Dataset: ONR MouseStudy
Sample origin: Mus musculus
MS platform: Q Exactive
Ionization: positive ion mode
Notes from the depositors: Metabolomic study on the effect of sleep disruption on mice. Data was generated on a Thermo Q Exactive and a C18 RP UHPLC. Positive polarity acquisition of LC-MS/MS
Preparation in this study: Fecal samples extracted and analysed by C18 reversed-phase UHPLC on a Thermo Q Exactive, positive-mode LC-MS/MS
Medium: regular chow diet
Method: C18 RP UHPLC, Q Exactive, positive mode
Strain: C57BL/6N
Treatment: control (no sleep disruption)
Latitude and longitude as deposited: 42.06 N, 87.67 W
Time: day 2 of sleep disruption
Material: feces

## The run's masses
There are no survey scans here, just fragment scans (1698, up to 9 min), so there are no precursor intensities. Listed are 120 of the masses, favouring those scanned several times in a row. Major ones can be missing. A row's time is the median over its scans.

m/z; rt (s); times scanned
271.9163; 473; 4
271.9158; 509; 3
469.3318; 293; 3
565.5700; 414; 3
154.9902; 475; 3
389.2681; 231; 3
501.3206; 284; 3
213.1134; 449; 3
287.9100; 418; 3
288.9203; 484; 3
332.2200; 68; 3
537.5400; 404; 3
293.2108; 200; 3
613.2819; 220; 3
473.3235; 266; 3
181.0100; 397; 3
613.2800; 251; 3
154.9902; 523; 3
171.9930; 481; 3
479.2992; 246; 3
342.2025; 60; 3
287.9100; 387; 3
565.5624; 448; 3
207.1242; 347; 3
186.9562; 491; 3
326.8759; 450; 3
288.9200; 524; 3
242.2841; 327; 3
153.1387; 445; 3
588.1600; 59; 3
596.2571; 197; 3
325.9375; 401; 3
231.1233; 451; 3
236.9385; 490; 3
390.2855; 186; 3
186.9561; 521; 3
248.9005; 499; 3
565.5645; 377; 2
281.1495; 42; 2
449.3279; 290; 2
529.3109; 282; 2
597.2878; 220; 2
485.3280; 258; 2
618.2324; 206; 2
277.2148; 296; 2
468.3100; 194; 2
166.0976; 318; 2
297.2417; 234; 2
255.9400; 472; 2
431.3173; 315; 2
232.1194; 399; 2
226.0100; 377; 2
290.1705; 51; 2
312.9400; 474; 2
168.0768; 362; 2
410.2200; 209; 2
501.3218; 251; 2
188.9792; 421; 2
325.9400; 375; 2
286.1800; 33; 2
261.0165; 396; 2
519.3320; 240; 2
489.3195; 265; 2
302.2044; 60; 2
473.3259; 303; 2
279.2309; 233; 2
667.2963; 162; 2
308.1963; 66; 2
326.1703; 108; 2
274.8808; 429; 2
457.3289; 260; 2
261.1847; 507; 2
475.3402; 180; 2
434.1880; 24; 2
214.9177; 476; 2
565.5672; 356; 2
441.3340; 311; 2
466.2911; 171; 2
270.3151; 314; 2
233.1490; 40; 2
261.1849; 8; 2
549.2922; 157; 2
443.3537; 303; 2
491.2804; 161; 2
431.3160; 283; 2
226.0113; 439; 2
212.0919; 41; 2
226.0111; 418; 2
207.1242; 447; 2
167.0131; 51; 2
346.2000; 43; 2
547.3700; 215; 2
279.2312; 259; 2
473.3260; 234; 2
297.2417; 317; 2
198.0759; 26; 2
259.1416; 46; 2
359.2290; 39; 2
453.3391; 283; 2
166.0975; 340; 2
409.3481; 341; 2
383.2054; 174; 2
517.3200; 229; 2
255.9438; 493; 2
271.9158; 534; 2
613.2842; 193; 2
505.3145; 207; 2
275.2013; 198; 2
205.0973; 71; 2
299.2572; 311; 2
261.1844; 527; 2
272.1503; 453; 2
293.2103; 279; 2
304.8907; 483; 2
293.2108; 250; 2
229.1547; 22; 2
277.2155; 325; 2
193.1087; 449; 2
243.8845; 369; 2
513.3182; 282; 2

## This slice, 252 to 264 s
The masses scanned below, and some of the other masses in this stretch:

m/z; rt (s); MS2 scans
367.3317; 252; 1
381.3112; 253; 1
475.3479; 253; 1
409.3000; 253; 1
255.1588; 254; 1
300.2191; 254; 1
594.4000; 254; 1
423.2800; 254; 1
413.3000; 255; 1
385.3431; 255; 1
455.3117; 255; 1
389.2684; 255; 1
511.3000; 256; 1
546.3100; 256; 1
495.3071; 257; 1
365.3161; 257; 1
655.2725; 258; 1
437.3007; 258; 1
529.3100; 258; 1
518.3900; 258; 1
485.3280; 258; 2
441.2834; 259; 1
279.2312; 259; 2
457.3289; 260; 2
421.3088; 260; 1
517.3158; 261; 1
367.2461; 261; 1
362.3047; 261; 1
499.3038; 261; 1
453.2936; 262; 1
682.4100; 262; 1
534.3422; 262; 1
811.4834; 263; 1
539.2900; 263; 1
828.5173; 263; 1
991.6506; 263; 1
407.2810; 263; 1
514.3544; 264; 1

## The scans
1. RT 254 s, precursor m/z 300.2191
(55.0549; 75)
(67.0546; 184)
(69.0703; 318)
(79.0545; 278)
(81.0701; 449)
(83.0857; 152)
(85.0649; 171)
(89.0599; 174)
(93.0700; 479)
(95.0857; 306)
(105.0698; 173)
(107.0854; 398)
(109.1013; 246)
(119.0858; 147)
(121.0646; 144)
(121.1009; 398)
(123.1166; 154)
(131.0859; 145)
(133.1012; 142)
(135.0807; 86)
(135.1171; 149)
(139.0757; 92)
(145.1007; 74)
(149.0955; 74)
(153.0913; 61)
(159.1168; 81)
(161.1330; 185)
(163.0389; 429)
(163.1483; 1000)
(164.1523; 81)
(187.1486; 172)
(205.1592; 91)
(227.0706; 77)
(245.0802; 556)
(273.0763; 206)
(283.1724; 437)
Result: Best ion formula, uncertain: C16H30NO4+. This scan alone may not settle the call. (p = 0.61)

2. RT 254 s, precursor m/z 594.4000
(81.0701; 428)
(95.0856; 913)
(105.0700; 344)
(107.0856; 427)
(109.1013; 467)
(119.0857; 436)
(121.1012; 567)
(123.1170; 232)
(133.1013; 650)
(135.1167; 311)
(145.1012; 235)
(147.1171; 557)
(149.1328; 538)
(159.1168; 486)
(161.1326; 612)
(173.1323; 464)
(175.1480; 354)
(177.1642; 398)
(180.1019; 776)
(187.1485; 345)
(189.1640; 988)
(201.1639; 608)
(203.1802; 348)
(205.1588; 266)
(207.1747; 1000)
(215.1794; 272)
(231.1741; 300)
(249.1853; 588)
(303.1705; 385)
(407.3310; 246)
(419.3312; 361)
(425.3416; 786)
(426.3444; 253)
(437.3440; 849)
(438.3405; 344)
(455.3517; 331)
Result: Ion formula C33H56NO8+; adduct and structure open. This scan alone may not settle the call. (p = 0.94)

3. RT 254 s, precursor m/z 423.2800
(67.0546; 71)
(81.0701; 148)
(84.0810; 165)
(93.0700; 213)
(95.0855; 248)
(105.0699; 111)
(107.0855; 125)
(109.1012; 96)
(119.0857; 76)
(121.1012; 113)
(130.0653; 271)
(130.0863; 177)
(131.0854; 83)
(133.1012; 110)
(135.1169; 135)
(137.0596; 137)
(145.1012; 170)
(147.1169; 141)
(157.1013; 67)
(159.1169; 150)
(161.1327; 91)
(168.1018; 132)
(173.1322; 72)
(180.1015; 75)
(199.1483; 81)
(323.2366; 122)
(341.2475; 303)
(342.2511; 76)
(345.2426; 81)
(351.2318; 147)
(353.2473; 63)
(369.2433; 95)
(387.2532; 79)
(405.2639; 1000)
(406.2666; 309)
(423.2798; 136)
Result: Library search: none. No confident formula. By mass alone: 145.1012 C11H13+, 130.0653 C9H8N+, 95.0855 C7H11+, 93.0700 C7H9+, 84.0810 C5H10N+. Commonly read as 130.0653 (indole methylene), 84.0810 (lysine or pipecolate immonium), though other structures fit.

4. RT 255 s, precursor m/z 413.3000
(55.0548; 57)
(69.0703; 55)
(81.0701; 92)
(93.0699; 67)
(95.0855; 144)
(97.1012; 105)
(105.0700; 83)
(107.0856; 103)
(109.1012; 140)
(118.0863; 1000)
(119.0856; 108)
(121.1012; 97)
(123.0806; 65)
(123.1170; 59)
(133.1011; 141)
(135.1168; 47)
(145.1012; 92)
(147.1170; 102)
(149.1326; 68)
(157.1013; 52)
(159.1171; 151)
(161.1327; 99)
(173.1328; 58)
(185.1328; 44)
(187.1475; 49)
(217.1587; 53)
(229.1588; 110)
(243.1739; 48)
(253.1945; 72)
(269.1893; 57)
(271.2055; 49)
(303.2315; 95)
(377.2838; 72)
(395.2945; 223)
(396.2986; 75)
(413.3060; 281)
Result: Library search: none. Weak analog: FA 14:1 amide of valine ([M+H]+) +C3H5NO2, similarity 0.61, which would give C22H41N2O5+. Ranked ion formulas (unconfirmed): C22H41N2O5+, score 0.29. By mass alone: 159.1171 C12H15+, 133.1011 C10H13+, 118.0863 C5H12NO2+, 109.1012 C8H13+, 95.0855 C7H11+.

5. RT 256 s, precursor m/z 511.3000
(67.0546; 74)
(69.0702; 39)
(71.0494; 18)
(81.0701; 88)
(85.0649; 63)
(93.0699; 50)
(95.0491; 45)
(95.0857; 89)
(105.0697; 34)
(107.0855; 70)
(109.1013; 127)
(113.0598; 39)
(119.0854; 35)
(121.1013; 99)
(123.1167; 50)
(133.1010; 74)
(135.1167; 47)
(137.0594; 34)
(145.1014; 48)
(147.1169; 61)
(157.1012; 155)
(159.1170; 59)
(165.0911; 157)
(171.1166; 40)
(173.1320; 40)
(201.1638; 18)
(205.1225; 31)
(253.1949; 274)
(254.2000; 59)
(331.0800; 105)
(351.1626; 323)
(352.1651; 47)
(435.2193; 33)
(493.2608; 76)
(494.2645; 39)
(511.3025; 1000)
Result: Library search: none. No confident formula. By mass alone: 157.1012 C12H13+, 109.1013 C8H13+, 95.0857 C7H11+, 81.0701 C6H9+, 67.0546 C5H7+.

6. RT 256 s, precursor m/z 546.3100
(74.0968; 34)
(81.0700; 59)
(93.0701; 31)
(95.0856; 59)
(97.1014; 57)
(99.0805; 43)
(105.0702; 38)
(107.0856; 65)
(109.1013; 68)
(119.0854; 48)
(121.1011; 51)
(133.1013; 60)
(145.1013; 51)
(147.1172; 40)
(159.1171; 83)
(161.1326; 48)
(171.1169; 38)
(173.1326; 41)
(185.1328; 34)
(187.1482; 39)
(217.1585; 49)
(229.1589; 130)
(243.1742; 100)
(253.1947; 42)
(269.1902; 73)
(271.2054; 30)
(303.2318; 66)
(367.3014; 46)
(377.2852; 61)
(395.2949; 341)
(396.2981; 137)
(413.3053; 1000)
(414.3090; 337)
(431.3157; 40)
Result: Best ion formula, uncertain: C27H48NO8S+. (p = 0.77)

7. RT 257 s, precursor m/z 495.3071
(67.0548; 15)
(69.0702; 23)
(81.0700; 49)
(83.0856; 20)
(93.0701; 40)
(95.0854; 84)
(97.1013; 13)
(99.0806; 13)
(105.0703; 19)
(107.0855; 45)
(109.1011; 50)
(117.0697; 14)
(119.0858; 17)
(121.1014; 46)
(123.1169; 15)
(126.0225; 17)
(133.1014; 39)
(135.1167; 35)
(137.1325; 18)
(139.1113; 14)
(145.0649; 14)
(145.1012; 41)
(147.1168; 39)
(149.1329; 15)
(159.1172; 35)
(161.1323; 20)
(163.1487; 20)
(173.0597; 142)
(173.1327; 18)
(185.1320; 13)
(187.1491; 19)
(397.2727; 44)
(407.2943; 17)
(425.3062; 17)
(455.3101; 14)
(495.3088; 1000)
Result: C29H44NaO5+; most likely C29H44O5 as [M+Na]+. No structure assigned. This ion alone may not settle the call. (p = 0.72)

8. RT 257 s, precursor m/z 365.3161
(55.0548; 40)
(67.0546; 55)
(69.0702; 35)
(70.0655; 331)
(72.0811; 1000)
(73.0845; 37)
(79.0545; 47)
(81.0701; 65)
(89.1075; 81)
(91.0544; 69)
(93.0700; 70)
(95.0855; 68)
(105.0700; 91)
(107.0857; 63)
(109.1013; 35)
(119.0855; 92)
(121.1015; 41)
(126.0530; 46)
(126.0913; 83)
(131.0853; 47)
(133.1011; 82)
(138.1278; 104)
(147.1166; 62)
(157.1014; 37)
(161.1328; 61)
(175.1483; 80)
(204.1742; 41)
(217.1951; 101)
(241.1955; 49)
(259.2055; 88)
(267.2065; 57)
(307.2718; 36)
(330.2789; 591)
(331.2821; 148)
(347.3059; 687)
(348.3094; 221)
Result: A weak lead: FA 18:3;O amide of putrescine, C22H40N2O2, [M+H]+. (p = 0.81)

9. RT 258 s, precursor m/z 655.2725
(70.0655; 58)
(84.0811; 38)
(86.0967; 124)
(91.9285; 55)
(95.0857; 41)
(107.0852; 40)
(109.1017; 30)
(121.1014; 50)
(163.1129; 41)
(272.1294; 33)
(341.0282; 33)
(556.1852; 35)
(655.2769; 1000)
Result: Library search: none. No confident formula. By mass alone: 163.1129 C11H15O+, 95.0857 C7H11+, 86.0967 C5H12N+, 84.0811 C5H10N+, 70.0655 C4H8N+. Commonly read as 86.0967 (leucine or isoleucine immonium), 84.0811 (lysine or pipecolate immonium), 70.0655 (proline immonium), though other structures fit.

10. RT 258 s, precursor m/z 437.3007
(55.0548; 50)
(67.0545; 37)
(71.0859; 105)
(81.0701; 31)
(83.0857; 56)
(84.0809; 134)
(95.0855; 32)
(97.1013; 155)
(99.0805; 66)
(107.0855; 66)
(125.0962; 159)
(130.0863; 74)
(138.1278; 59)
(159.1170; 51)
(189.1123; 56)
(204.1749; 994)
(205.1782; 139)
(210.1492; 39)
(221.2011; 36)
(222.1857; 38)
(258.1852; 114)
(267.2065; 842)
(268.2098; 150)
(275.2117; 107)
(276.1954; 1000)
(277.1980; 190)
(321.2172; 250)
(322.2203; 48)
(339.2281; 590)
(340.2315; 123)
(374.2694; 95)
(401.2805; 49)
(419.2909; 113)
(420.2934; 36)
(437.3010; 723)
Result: Best ion formula, uncertain: C24H41N2O5+. (p = 0.64)

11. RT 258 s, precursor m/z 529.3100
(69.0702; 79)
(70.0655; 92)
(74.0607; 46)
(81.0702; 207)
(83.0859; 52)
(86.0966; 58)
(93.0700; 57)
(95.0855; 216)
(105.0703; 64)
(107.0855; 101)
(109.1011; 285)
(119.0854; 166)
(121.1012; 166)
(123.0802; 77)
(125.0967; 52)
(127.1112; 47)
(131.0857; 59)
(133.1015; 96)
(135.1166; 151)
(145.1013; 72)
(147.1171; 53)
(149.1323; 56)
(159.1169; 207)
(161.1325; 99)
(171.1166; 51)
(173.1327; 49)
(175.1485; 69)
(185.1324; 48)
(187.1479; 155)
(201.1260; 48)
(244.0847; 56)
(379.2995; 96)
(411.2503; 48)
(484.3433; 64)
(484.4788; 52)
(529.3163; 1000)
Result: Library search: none. No confident formula. By mass alone: 159.1169 C12H15+, 119.0854 C9H11+, 109.1011 C8H13+, 95.0855 C7H11+, 81.0702 C6H9+.

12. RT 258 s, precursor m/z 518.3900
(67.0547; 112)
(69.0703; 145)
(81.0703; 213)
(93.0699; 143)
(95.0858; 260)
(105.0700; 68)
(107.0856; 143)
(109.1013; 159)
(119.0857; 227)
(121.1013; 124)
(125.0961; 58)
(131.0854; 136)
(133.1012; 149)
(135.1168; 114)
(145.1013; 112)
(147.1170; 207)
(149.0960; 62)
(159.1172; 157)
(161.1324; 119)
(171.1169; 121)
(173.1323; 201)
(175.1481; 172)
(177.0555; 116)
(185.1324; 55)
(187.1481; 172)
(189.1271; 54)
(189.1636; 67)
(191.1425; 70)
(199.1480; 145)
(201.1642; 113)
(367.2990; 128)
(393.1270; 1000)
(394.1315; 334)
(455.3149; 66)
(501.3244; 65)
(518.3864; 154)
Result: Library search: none. No confident formula. By mass alone: 147.1170 C11H15+, 119.0857 C9H11+, 109.1013 C8H13+, 95.0858 C7H11+, 81.0703 C6H9+.

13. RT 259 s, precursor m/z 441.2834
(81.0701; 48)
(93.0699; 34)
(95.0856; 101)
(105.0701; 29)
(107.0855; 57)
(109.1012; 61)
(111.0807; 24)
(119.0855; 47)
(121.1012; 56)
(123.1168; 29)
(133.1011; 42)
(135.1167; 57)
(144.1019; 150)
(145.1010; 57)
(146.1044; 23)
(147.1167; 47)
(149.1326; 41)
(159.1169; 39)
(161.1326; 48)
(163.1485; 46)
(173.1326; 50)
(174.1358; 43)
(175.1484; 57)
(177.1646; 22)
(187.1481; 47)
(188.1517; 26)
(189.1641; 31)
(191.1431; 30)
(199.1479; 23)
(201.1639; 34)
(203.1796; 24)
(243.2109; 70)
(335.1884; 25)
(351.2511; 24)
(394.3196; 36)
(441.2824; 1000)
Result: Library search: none. No confident formula. By mass alone: 145.1010 C11H13+, 135.1167 C10H15+, 109.1012 C8H13+, 107.0855 C8H11+, 95.0856 C7H11+.

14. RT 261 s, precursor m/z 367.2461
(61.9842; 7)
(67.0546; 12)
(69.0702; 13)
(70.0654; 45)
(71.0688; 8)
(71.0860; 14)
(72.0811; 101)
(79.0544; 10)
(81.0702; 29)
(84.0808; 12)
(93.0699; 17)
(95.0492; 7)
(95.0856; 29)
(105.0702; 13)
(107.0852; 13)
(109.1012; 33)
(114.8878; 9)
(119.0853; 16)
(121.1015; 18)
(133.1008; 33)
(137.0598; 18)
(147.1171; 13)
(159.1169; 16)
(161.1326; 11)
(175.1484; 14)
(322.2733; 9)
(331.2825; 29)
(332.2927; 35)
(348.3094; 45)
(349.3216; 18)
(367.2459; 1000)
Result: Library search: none. No confident formula. By mass alone: 133.1008 C10H13+, 109.1012 C8H13+, 95.0856 C7H11+, 72.0811 C4H10N+, 70.0654 C4H8N+. Commonly read as 70.0654 (proline immonium), though other structures fit.

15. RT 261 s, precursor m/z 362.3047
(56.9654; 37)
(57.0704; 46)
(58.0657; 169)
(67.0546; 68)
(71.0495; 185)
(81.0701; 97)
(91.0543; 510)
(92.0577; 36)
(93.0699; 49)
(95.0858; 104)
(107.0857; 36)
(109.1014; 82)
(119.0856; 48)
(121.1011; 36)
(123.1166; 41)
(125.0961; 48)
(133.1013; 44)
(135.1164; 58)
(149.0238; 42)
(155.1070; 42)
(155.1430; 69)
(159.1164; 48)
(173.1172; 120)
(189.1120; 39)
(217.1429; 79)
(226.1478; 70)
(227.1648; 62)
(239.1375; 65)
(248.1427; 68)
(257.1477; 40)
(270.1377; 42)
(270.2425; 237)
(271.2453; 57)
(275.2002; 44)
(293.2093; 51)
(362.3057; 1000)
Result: Best ion formula, uncertain: C23H40NO2+. (p = 0.83)

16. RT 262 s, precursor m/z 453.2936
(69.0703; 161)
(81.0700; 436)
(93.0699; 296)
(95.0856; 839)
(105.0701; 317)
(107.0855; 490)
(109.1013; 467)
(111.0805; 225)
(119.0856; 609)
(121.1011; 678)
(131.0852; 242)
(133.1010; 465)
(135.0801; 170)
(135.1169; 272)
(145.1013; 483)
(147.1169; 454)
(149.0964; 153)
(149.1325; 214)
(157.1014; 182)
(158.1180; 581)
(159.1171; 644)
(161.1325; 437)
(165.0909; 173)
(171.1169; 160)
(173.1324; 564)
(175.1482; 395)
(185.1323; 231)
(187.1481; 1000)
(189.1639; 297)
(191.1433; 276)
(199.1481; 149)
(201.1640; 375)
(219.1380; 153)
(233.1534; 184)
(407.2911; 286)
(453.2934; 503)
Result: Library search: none. Ranked ion formulas (unconfirmed): C24H41N2O6+, score 0.49. Mass differences fit CH2O2 to 407.2911. By mass alone: 173.1324 C13H17+, 159.1171 C12H15+, 119.0856 C9H11+, 107.0855 C8H11+, 95.0856 C7H11+.

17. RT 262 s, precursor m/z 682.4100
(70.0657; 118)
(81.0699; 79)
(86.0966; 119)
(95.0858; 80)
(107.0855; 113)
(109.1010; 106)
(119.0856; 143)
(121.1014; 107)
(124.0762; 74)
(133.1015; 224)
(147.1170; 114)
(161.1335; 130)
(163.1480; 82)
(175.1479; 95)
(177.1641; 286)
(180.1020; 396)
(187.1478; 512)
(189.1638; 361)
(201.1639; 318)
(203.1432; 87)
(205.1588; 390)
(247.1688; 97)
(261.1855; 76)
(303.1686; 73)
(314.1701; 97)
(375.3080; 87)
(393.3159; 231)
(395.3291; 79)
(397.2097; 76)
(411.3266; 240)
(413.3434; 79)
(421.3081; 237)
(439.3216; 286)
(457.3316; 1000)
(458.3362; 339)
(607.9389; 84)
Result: Best ion formula, uncertain: C36H60NO11+. This scan alone may not settle the call. (p = 0.82)

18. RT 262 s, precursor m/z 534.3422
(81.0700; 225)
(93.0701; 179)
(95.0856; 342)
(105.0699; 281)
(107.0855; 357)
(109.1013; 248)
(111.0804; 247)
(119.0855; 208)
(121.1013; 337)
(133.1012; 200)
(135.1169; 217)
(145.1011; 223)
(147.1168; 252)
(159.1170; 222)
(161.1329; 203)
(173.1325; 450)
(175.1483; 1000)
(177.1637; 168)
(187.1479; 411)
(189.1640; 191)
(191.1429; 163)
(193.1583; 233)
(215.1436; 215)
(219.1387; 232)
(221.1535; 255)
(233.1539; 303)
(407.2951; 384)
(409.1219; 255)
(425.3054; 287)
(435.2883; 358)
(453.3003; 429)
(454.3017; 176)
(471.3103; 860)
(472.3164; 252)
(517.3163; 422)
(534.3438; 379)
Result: C30H48NO7+; most likely C30H44O7 as [M+NH4]+. No structure assigned. (p = 0.74)

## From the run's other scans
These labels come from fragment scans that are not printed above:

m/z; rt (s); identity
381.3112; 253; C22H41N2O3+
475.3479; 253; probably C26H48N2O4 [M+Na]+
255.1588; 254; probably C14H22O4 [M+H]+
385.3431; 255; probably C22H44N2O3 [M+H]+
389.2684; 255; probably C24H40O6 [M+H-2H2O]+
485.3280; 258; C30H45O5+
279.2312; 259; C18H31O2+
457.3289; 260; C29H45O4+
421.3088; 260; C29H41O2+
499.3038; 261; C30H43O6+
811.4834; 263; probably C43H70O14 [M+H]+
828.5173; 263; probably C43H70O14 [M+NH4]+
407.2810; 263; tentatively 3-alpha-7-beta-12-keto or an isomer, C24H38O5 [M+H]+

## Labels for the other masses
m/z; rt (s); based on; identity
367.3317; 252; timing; probably [M+H-H2O]+ of the molecule that gives 385.3431 (C22H44N2O3)
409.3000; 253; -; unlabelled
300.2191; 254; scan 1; tentatively C16H30NO4+
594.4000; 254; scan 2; probably C33H56NO8+
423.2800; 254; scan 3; unlabelled
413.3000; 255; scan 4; unlabelled
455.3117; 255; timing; probably [M+H-H2O]+ of the molecule that gives 495.3071 (C29H44O5)
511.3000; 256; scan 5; unlabelled
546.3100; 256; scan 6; tentatively C27H48NO8S+
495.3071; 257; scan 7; probably C29H44O5 [M+Na]+
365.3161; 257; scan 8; tentatively FA 18:3;O amide of putrescine, C22H40N2O2 [M+H]+
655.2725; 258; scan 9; unlabelled
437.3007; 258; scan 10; tentatively C24H41N2O5+
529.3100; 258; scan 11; unlabelled
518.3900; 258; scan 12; unlabelled
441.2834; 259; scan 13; unlabelled
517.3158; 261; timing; probably [M+H]+ of the molecule that gives 534.3422 (C30H44O7)
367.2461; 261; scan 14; unlabelled
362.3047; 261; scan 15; tentatively C23H40NO2+
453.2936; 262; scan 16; unlabelled
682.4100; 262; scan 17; tentatively C36H60NO11+
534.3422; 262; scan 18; probably C30H44O7 [M+NH4]+
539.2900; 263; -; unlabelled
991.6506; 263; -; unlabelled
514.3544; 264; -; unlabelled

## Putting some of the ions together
- At 255 s, 2 masses probably come from one molecule, C22H44N2O3: 385.3431 [M+H]+ and 367.3317 [M+H-H2O]+.
- At 257 s, 2 masses probably come from one molecule, C29H44O5: 495.3071 [M+Na]+ and 455.3117 [M+H-H2O]+.
- At 262 s, 2 masses probably come from one molecule, C30H44O7: 534.3422 [M+NH4]+ and 517.3158 [M+H]+.